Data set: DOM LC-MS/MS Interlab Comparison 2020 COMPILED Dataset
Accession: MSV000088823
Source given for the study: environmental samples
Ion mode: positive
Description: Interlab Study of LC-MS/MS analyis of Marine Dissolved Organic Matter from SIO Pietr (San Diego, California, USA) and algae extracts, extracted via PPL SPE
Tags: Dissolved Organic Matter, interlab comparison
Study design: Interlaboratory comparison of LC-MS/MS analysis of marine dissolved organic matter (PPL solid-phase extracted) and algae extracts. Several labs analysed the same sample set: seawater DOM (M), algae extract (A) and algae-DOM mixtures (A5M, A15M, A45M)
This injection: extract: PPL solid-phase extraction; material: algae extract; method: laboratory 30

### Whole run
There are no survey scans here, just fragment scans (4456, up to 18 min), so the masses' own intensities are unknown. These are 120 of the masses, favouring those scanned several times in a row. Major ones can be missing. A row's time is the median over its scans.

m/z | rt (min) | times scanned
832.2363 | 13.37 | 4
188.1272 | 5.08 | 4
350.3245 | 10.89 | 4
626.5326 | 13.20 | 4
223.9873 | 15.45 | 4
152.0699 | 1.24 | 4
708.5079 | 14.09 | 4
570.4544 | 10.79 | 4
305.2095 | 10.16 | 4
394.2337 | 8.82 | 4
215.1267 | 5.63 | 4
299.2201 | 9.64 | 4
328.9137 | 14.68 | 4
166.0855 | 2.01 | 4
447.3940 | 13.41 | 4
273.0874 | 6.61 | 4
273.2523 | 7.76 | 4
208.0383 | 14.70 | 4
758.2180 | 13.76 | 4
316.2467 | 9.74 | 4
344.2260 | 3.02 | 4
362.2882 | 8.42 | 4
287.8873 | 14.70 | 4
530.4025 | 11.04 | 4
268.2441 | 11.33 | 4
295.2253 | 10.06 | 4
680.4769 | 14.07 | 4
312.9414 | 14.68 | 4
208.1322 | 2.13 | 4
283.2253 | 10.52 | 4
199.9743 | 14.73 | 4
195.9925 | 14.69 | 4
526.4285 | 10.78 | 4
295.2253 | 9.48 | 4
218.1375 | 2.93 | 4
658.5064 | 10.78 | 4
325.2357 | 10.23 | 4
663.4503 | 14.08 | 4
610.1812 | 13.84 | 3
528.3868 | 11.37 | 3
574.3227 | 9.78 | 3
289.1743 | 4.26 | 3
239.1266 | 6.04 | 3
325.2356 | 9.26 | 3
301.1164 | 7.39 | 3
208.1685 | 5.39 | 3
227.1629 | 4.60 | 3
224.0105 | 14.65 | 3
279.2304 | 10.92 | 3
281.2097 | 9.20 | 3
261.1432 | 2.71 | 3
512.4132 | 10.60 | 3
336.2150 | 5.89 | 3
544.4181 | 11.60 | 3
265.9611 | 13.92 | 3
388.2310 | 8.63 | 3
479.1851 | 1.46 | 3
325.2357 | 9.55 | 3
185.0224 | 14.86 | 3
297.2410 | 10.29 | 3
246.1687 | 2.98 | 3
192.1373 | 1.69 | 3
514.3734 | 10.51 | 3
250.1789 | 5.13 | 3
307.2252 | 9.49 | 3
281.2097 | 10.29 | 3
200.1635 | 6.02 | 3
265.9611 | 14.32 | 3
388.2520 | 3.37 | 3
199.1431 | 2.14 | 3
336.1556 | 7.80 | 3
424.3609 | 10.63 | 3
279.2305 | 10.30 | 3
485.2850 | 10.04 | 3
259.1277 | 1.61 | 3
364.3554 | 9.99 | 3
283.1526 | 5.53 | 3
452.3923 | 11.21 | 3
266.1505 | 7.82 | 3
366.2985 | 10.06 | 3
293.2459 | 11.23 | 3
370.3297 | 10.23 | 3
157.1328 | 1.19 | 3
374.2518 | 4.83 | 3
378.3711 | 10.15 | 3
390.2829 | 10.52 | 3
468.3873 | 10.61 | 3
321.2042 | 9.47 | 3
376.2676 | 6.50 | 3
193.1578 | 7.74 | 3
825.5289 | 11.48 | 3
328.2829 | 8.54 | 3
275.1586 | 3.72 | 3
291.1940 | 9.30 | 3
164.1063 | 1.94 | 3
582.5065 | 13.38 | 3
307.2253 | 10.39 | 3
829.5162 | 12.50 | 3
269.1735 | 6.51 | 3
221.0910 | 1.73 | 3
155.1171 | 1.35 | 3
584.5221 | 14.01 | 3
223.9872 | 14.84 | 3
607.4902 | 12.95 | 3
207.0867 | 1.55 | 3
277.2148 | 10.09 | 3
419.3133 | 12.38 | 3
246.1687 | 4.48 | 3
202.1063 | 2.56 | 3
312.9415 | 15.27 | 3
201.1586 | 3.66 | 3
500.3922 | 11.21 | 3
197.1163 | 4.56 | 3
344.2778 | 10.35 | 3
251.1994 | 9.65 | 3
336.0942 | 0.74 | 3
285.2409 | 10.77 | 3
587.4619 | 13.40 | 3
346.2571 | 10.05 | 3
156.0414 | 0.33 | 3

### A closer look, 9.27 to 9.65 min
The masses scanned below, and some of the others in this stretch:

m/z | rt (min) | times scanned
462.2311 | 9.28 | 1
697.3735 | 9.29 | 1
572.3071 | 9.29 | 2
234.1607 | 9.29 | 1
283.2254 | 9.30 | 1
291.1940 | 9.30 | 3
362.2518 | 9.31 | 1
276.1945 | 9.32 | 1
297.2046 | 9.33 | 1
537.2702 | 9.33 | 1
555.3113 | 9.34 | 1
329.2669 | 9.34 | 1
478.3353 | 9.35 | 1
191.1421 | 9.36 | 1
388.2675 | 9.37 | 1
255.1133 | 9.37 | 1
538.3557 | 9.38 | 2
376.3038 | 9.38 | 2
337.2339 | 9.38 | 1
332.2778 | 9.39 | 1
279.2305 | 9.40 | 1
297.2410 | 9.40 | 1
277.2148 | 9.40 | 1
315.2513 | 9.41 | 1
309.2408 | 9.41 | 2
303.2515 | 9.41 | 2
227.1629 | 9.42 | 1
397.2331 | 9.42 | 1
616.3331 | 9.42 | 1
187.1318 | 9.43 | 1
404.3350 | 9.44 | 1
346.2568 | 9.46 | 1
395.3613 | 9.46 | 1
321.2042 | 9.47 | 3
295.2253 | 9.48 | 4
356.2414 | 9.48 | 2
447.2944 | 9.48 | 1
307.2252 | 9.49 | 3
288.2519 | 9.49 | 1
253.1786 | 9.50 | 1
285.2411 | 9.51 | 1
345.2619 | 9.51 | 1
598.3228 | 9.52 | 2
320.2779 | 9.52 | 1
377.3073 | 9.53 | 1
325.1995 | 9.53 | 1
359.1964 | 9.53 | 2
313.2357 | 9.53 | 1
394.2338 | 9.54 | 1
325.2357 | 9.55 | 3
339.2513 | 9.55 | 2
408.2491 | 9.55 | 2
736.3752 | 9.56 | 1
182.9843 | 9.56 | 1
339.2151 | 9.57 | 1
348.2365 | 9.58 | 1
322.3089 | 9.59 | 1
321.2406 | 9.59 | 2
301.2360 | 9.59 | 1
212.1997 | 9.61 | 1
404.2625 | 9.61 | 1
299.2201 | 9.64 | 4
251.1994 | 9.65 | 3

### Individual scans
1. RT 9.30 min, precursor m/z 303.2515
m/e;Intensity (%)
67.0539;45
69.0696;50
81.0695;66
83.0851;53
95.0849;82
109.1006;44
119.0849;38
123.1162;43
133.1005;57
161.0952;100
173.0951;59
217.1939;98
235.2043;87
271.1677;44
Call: Ion C17H35O4+, likely [M+H]+ of C17H34O4; structure open. Likely class: Fatty Acyls.
Fragment ions:
- 235.2043 C16H27O+
- 217.1939 C16H25+
- 133.1005 C10H13+
- 123.1162 C9H15+
- 119.0849 C9H11+
- 109.1006 C8H13+
- 95.0849 C7H11+
- 83.0851 C6H11+
- 81.0695 C6H9+
- 69.0696 C5H9+
- 67.0539 C5H7+
Possible structures for C17H34O4 [M+H]+ (probability):
- 28% methyl 10,16-dihydroxyhexadecanoate, COC(=O)CCCCCCCCC(O)CCCCCCO
- 14% methyl 9,16-dihydroxyhexadecanoate, COC(=O)CCCCCCCC(O)CCCCCCCO
- 4% methyl 7,16-dihydroxyhexadecanoate, COC(=O)CCCCCC(O)CCCCCCCCCO
- 3% methyl 8,16-dihydroxyhexadecanoate, COC(=O)CCCCCCC(O)CCCCCCCCO
- 51% not listed

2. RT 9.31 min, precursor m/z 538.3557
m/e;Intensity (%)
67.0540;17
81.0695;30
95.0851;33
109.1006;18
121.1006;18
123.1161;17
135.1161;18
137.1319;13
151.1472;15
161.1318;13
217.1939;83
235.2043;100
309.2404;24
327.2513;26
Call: Ion C26H52NO10+, likely [M+NH4]+ of C26H48O10; structure open.
Fragment ions:
- 327.2513 C19H35O4+
- 235.2043 C16H27O+
- 217.1939 C16H25+
- 161.1318 C12H17+
- 151.1472 C11H19+
- 137.1319 C10H17+
- 135.1161 C10H15+
- 123.1161 C9H15+
- 121.1006 C9H13+
- 109.1006 C8H13+
- 95.0851 C7H11+
- 81.0695 C6H9+
- 67.0540 C5H7+

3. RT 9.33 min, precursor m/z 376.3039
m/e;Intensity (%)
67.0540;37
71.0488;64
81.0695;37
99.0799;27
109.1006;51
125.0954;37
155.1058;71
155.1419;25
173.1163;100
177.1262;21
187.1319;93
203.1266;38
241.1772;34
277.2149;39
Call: Ion C20H42NO5+, likely [M+NH4]+ of C20H38O5; structure open. Likely class: Fatty Acyls.
Fragment ions:
- 277.2149 C18H29O2+
- 203.1266 C10H19O4+
- 187.1319 C10H19O3+
- 177.1262 C12H17O+
- 173.1163 C9H17O3+
- 155.1419 C10H19O+
- 155.1058 C9H15O2+
- 125.0954 C8H13O+
- 109.1006 C8H13+
- 99.0799 C6H11O+
- 81.0695 C6H9+
- 71.0488 C4H7O+
- 67.0540 C5H7+

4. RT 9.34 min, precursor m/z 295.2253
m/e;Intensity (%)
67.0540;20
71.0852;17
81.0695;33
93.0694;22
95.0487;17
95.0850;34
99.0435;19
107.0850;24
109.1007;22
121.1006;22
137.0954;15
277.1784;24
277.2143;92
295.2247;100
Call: The ion is C18H31O3+.
Fragment ions:
- 295.2247 C18H31O3+ (precursor)
- 277.2143 C18H29O2+
- 137.0954 C9H13O+
- 121.1006 C9H13+
- 109.1007 C8H13+
- 107.0850 C8H11+
- 99.0435 C5H7O2+
- 95.0850 C7H11+
- 95.0487 C6H7O+
- 93.0694 C7H9+
- 81.0695 C6H9+
- 71.0852 C5H11+
- 67.0540 C5H7+

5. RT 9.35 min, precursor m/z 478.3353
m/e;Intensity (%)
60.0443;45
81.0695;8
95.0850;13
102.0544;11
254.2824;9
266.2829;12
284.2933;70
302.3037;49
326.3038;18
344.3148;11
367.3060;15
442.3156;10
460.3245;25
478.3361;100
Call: The ion is C24H48NO8+.
Fragment ions:
- 478.3361 C24H48NO8+ (precursor)
- 460.3245 C24H46NO7+
- 344.3148 C20H42NO3+
- 326.3038 C20H40NO2+
- 302.3037 C18H40NO2+
- 284.2933 C18H38NO+
- 266.2829 C18H36N+
- 254.2824 C17H36N+
- 102.0544 C4H8NO2+
- 95.0850 C7H11+
- 81.0695 C6H9+
- 60.0443 C2H6NO+

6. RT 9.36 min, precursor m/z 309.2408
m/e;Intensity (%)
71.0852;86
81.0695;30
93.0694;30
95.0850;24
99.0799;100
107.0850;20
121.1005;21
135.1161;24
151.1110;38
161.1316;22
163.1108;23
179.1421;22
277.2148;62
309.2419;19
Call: The ion is C19H33O3+. Likely class: Fatty Acyls.
Fragment ions:
- 309.2419 C19H33O3+ (precursor)
- 277.2148 C18H29O2+
- 179.1421 C12H19O+
- 163.1108 C11H15O+
- 161.1316 C12H17+
- 151.1110 C10H15O+
- 135.1161 C10H15+
- 121.1005 C9H13+
- 107.0850 C8H11+
- 99.0799 C6H11O+
- 95.0850 C7H11+
- 93.0694 C7H9+
- 81.0695 C6H9+
- 71.0852 C5H11+

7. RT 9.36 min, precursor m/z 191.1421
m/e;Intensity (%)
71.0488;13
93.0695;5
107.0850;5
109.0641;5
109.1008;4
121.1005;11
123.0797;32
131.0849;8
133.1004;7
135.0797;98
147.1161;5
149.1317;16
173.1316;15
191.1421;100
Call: The ion is C13H19O+.
Fragment ions:
- 191.1421 C13H19O+ (precursor)
- 173.1316 C13H17+
- 149.1317 C11H17+
- 147.1161 C11H15+
- 135.0797 C9H11O+
- 133.1004 C10H13+
- 131.0849 C10H11+
- 123.0797 C8H11O+
- 121.1005 C9H13+
- 109.1008 C8H13+
- 109.0641 C7H9O+
- 107.0850 C8H11+
- 93.0695 C7H9+
- 71.0488 C4H7O+
Possible structures (probability):
- 13% 4-(2,6,6-trimethylcyclohex-2-en-1-ylidene)but-3-en-2-one, CC(=O)C=C=C1C(C)=CCCC1(C)C as [M+H]+
- 6% hydroxy-beta-ionone, CC(=O)C=CC1=C(C)CC(O)CC1(C)C as [M+H-H2O]+
- 81% not listed

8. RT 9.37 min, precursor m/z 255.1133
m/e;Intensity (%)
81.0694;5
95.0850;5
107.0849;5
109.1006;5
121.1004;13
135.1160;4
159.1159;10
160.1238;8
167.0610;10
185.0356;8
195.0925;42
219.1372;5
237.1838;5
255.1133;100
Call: Best ion formula, uncertain: C14H20ClO2+.
Fragment ions:
- 255.1133 C14H20ClO2+ (precursor)
- 219.1372 C14H19O2+
- 195.0925 C12H16Cl+
- 185.0356 C9H10ClO2+
- 167.0610 C10H12Cl+
- 160.1238 C12H16+•
- 159.1159 C12H15+
- 135.1160 C10H15+
- 121.1004 C9H13+
- 109.1006 C8H13+
- 107.0849 C8H11+
- 95.0850 C7H11+
- 81.0694 C6H9+

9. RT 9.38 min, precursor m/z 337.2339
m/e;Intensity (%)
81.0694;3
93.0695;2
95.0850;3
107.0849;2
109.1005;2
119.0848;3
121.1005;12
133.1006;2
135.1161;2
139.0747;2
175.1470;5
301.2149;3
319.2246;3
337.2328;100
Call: A weak lead: FA 18:1;O2, C18H34O4, [M+Na]+. This ion alone may not settle the call.
Fragment ions:
- 337.2328 C18H34NaO4+ (precursor)
- 175.1470 C13H19+
- 139.0747 C8H11O2+
- 135.1161 C10H15+
- 133.1006 C10H13+
- 121.1005 C9H13+
- 119.0848 C9H11+
- 109.1005 C8H13+
- 107.0849 C8H11+
- 95.0850 C7H11+
- 93.0695 C7H9+
- 81.0694 C6H9+

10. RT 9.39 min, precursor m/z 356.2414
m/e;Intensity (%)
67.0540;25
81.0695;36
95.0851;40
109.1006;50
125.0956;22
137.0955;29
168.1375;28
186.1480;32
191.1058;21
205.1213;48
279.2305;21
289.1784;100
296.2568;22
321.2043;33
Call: The ion is C19H34NO5+.
Fragment ions:
- 321.2043 C19H29O4+
- 289.1784 C18H25O3+
- 279.2305 C18H31O2+
- 191.1058 C12H15O2+
- 186.1480 C10H20NO2+
- 168.1375 C10H18NO+
- 137.0955 C9H13O+
- 125.0956 C8H13O+
- 109.1006 C8H13+
- 95.0851 C7H11+
- 81.0695 C6H9+
- 67.0540 C5H7+

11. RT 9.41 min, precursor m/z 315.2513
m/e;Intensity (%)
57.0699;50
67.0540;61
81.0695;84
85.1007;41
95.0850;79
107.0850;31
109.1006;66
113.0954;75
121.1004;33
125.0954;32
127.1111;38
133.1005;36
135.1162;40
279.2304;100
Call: Appears at about the same time as scan 9, and the two masses fit one molecule, C18H34O4, as [M+Na]+ there and [M+H]+ here. So this ion is probably C18H35O4+.
Fragment ions:
- 279.2304 C18H31O2+
- 135.1162 C10H15+
- 133.1005 C10H13+
- 127.1111 C8H15O+
- 125.0954 C8H13O+
- 121.1004 C9H13+
- 113.0954 C7H13O+
- 109.1006 C8H13+
- 107.0850 C8H11+
- 95.0850 C7H11+
- 85.1007 C6H13+
- 81.0695 C6H9+
- 67.0540 C5H7+
- 57.0699 C4H9+

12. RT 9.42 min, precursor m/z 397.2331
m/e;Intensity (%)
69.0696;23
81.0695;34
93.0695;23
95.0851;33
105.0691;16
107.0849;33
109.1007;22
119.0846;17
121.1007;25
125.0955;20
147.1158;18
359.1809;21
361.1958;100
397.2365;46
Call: Comes out with scan 3, and the two masses fit one molecule, C20H38O5, as [M+NH4]+ there and [M+K]+ here. Without that clue: By mass alone: 147.1158 C11H15+, 125.0955 C8H13O+, 121.1007 C9H13+, 119.0846 C9H11+, 109.1007 C8H13+, 107.0849 C8H11+, 105.0691 C8H9+, 95.0851 C7H11+, 93.0695 C7H9+, 81.0695 C6H9+, 69.0696 C5H9+. No confident formula. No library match.

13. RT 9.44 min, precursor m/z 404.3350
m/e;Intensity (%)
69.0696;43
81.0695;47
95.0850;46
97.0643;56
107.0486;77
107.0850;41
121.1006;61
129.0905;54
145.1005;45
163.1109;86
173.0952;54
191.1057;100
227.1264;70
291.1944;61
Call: Ranked ion formulas (unconfirmed): C22H46NO5+, score 0.68. If right, neutral C22H42O5, [M+NH4]+. If C22H46NO5+: fragment formulas: 191.1057 C12H15O2+, 173.0952 C12H13O+, 163.1109 C11H15O+, 145.1005 C11H13+, 129.0905 C7H13O2+, 121.1006 C9H13+, 107.0850 C8H11+, 107.0486 C7H7O+, 97.0643 C6H9O+, 95.0850 C7H11+, 81.0695 C6H9+, 69.0696 C5H9+. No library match.

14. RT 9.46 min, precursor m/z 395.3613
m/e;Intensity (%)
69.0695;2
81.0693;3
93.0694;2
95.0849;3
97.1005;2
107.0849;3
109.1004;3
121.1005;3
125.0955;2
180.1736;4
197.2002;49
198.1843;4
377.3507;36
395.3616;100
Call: Best ion formula, uncertain: C24H47N2O2+.
Fragment ions:
- 395.3616 C24H47N2O2+ (precursor)
- 377.3507 C24H45N2O+
- 198.1843 C12H24NO+
- 197.2002 C12H25N2+
- 180.1736 C12H22N+
- 125.0955 C8H13O+
- 121.1005 C9H13+
- 109.1004 C8H13+
- 107.0849 C8H11+
- 97.1005 C7H13+
- 95.0849 C7H11+
- 93.0694 C7H9+
- 81.0693 C6H9+
- 69.0695 C5H9+

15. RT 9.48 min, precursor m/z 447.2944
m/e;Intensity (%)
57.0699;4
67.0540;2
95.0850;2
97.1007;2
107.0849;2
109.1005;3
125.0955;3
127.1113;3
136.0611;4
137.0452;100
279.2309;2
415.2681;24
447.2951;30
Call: Losses from the precursor: CH4O to 415.2681. Ranked ion formulas (unconfirmed): C24H39N4O4+, score 0.75. If right, neutral C24H38N4O4, [M+H]+. If C24H39N4O4+: assigned product ions: 415.2681 C23H35N4O3+, 137.0452 C5H5N4O+. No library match.

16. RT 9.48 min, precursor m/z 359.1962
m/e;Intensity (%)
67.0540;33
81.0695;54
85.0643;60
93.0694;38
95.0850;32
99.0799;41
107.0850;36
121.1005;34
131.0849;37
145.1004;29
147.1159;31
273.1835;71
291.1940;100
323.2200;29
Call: Best ion formula, uncertain: C20H32KO3+.
Fragment ions:
- 291.1940 C18H27O3+
- 273.1835 C18H25O2+
- 147.1159 C11H15+
- 145.1004 C11H13+
- 131.0849 C10H11+
- 121.1005 C9H13+
- 107.0850 C8H11+
- 99.0799 C6H11O+
- 95.0850 C7H11+
- 93.0694 C7H9+
- 85.0643 C5H9O+
- 81.0695 C6H9+
- 67.0540 C5H7+

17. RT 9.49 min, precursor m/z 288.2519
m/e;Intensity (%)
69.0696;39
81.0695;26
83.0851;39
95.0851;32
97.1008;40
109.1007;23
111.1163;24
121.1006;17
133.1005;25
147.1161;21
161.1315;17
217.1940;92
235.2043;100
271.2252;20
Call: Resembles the [M+NH4]+ spectrum of Nephrosteranic acid (CCCCCCCCCCCC1OC(=O)C(C)C1C(=O)O, m/z 316.2482); the precursor differs by -CO. So [M+NH4]+ of C16H30O3. The scaffold is a hypothesis.
Fragment ions:
- 271.2252 C16H31O3+
- 235.2043 C16H27O+
- 217.1940 C16H25+
- 147.1161 C11H15+
- 133.1005 C10H13+
- 121.1006 C9H13+
- 109.1007 C8H13+
- 97.1008 C7H13+
- 95.0851 C7H11+
- 83.0851 C6H11+
- 81.0695 C6H9+
- 69.0696 C5H9+

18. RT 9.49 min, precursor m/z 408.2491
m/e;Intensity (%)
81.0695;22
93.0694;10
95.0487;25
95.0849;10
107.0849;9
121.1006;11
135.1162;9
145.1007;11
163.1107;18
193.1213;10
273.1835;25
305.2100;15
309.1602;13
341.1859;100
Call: Best ion formula, uncertain: C20H39ClNO5+.
Fragment ions:
- 341.1859 C19H30ClO3+
- 309.1602 C18H26ClO2+
- 193.1213 C12H17O2+
- 163.1107 C11H15O+
- 145.1007 C11H13+
- 135.1162 C10H15+
- 121.1006 C9H13+
- 107.0849 C8H11+
- 95.0849 C7H11+
- 95.0487 C6H7O+
- 93.0694 C7H9+
- 81.0695 C6H9+

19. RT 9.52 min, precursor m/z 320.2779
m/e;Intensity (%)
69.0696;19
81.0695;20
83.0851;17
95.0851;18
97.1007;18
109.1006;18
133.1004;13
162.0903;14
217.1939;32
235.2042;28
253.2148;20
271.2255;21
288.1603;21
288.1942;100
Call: Ion C17H38NO4+, likely [M+NH4]+ of C17H34O4; structure open.
Fragment ions:
- 271.2255 C16H31O3+
- 253.2148 C16H29O2+
- 235.2042 C16H27O+
- 217.1939 C16H25+
- 133.1004 C10H13+
- 109.1006 C8H13+
- 97.1007 C7H13+
- 95.0851 C7H11+
- 83.0851 C6H11+
- 81.0695 C6H9+
- 69.0696 C5H9+
Possible structures for C17H34O4 [M+NH4]+ (probability):
- 10% 10-hydroxy-9-methoxyhexadecanoic acid, CCCCCCC(O)C(CCCCCCCC(=O)O)OC
- 90% not listed

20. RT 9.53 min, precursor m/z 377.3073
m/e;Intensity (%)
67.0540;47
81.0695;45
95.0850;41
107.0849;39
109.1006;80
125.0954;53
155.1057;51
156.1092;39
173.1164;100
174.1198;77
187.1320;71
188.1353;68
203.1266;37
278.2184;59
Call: Best ion formula, uncertain: C20H42NO5+. What was isolated is the M+1 isotope of that ion.

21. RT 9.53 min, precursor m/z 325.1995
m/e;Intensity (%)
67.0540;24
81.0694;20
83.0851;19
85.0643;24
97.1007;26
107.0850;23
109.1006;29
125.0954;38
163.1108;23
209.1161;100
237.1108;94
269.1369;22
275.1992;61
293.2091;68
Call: Best ion formula, uncertain: C18H29O5+.
Fragment ions:
- 269.1369 C14H21O5+
- 237.1108 C13H17O4+
- 209.1161 C12H17O3+
- 163.1108 C11H15O+
- 125.0954 C8H13O+
- 109.1006 C8H13+
- 107.0850 C8H11+
- 97.1007 C7H13+
- 85.0643 C5H9O+
- 83.0851 C6H11+
- 81.0694 C6H9+
- 67.0540 C5H7+

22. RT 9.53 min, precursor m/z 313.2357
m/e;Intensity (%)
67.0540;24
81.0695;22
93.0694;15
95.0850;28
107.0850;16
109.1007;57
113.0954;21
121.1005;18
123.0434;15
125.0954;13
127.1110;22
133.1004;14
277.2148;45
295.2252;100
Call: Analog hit: 8-hydroxy-8-(3-octyloxiran-2-yl)octanoic acid | CCCCCCCCC1OC1C(O)CCCCCCC(=O)O | [M+H-H2O]+ | delta +15.9949 | +O. That gives C18H33O4+. Treat the relationship as a lead only.
Fragment ions:
- 295.2252 C18H31O3+
- 277.2148 C18H29O2+
- 125.0954 C8H13O+
- 121.1005 C9H13+
- 113.0954 C7H13O+
- 109.1007 C8H13+
- 107.0850 C8H11+
- 95.0850 C7H11+
- 93.0694 C7H9+
- 81.0695 C6H9+
- 67.0540 C5H7+

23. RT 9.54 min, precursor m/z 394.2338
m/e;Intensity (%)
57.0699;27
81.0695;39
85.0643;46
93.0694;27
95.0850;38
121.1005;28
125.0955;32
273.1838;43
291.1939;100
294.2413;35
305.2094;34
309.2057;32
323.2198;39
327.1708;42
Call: By mass alone: 125.0955 C8H13O+, 121.1005 C9H13+, 95.0850 C7H11+, 93.0694 C7H9+, 85.0643 C5H9O+, 81.0695 C6H9+, 57.0699 C4H9+. No confident formula. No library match.

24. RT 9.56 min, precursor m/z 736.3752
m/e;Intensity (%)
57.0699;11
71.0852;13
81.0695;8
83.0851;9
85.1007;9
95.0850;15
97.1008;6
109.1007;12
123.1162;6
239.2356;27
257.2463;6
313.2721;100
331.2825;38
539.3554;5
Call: By mass alone: 123.1162 C9H15+, 109.1007 C8H13+, 97.1008 C7H13+, 95.0850 C7H11+, 85.1007 C6H13+, 83.0851 C6H11+, 81.0695 C6H9+, 71.0852 C5H11+, 57.0699 C4H9+. No confident formula. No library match.

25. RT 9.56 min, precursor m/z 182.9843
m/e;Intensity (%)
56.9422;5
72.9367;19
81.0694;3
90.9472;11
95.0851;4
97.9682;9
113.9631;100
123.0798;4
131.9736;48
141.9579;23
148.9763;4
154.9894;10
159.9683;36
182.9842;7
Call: Likely inorganic or metal-containing ion.

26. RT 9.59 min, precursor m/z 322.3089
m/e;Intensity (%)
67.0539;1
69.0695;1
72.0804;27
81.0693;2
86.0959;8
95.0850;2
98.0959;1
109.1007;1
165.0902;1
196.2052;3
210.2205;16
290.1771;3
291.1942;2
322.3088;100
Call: The ion is C21H40NO+.
Fragment ions:
- 322.3088 C21H40NO+ (precursor)
- 210.2205 C14H28N+
- 196.2052 C13H26N+
- 109.1007 C8H13+
- 98.0959 C6H12N+
- 95.0850 C7H11+
- 86.0959 C5H12N+
- 81.0693 C6H9+
- 72.0804 C4H10N+
- 69.0695 C5H9+

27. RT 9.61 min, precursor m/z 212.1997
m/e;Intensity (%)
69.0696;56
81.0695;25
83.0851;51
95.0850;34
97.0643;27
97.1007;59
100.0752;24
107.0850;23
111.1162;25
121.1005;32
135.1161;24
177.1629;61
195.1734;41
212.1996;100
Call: The ion is C13H26NO+.
Fragment ions:
- 212.1996 C13H26NO+ (precursor)
- 195.1734 C13H23O+
- 177.1629 C13H21+
- 135.1161 C10H15+
- 111.1162 C8H15+
- 107.0850 C8H11+
- 100.0752 C5H10NO+
- 97.1007 C7H13+
- 97.0643 C6H9O+
- 95.0850 C7H11+
- 83.0851 C6H11+
- 81.0695 C6H9+
- 69.0696 C5H9+

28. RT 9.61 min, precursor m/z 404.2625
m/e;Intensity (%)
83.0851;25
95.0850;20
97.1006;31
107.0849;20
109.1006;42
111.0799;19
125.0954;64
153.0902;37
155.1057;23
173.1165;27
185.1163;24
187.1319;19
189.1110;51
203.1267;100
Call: Ion C20H38NO7+, likely [M+NH4]+ of C20H34O7; structure open.
Fragment ions:
- 203.1267 C10H19O4+
- 189.1110 C9H17O4+
- 187.1319 C10H19O3+
- 185.1163 C10H17O3+
- 173.1165 C9H17O3+
- 155.1057 C9H15O2+
- 153.0902 C9H13O2+
- 125.0954 C8H13O+
- 111.0799 C7H11O+
- 109.1006 C8H13+
- 107.0849 C8H11+
- 97.1006 C7H13+
- 95.0850 C7H11+
- 83.0851 C6H11+
Possible structures for C20H34O7 [M+NH4]+ (probability):
- 7% 10-(9-carboxynonanoyloxy)-10-oxodecanoic acid, O=C(O)CCCCCCCCC(=O)OC(=O)CCCCCCCCC(=O)O
- 3% COC(=O)CCCCCCCC(=O)OC(=O)CCCCCCCC(=O)OC (in silico)
- 90% not listed

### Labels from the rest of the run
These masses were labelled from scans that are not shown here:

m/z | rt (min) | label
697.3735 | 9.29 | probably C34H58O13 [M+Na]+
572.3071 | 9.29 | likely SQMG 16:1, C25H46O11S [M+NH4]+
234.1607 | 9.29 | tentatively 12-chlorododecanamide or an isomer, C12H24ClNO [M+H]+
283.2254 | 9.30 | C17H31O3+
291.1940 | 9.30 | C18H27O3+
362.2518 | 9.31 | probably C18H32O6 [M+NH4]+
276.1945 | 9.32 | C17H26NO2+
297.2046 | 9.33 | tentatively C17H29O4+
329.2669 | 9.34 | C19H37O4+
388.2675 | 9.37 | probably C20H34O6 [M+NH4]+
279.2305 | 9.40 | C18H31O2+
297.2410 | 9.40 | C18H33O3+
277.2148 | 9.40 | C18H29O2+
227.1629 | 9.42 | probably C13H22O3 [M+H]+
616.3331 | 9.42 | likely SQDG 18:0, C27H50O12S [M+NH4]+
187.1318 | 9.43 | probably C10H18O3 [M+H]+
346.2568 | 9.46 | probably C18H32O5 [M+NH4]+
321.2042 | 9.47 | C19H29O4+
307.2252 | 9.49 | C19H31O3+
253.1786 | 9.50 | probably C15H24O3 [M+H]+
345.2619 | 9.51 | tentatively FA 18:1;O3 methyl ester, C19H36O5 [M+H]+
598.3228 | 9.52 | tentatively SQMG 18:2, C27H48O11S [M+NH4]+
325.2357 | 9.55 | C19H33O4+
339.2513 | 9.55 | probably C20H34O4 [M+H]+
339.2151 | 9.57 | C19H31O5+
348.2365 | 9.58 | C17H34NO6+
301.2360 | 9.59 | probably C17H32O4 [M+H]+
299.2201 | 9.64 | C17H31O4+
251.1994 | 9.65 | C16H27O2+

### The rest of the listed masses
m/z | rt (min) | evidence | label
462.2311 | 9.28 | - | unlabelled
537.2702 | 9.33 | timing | probably [M+H-H2O]+ of the molecule that gives 572.3071 (likely SQMG 16:1)
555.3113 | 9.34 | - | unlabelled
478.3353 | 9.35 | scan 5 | C24H48NO8+
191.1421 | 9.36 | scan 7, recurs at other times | C13H19O+ (perhaps background, or a peak's tail)
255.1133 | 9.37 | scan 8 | tentatively C14H20ClO2+
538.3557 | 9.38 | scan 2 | probably C26H48O10 [M+NH4]+
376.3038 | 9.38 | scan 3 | probably C20H38O5 [M+NH4]+
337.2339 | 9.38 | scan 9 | tentatively FA 18:1;O2, C18H34O4 [M+Na]+
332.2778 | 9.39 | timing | probably [M+NH4]+ of the molecule that gives 337.2339 (tentatively FA 18:1;O2)
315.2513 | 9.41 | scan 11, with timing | probably [M+H]+ of the molecule that gives 337.2339 (tentatively FA 18:1;O2)
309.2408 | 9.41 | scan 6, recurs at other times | C19H33O3+ (perhaps background, or a peak's tail)
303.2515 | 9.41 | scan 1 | probably C17H34O4 [M+H]+
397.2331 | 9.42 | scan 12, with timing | probably [M+K]+ of the molecule that gives 376.3038 (C20H38O5)
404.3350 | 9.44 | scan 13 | unlabelled
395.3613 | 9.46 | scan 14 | tentatively C24H47N2O2+
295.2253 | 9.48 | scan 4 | C18H31O3+
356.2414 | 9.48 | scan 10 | C19H34NO5+
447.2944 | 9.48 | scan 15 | unlabelled
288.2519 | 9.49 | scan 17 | probably C16H30O3 [M+NH4]+
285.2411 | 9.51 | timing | probably [M+H-H2O]+ of the molecule that gives 320.2779 (C17H34O4)
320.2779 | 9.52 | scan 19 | probably C17H34O4 [M+NH4]+
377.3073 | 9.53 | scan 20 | perhaps an isotope peak of C20H42NO5+
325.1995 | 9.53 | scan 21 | tentatively C18H29O5+
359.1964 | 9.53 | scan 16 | tentatively C20H32KO3+
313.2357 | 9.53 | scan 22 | C18H33O4+
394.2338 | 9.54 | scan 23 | unlabelled
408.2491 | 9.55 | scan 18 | tentatively C20H39ClNO5+
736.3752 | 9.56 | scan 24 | unlabelled
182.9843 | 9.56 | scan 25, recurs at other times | probably an inorganic or metal-containing ion (perhaps background, or a peak's tail)
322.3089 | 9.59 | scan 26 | C21H40NO+
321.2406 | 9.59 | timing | probably [M+H-H2O]+ of the molecule that gives 339.2513 (C20H34O4)
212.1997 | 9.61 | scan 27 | C13H26NO+
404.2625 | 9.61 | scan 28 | probably C20H34O7 [M+NH4]+

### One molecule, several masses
- At 9.29 min, 2 masses probably come from one molecule, likely SQMG 16:1 (C25H46O11S): 572.3071 [M+NH4]+ and 537.2702 [M+H-H2O]+.
- At 9.38 min, 2 masses probably come from one molecule, C20H38O5: 376.3038 [M+NH4]+ and 397.2331 [M+K]+.
- At 9.38 min, 3 masses probably come from one molecule, tentatively FA 18:1;O2 (C18H34O4): 337.2339 [M+Na]+, 315.2513 [M+H]+ and 332.2778 [M+NH4]+.
- At 9.52 min, 2 masses probably come from one molecule, C17H34O4: 320.2779 [M+NH4]+ and 285.2411 [M+H-H2O]+.
- At 9.55 min, 2 masses probably come from one molecule, C20H34O4: 339.2513 [M+H]+ and 321.2406 [M+H-H2O]+.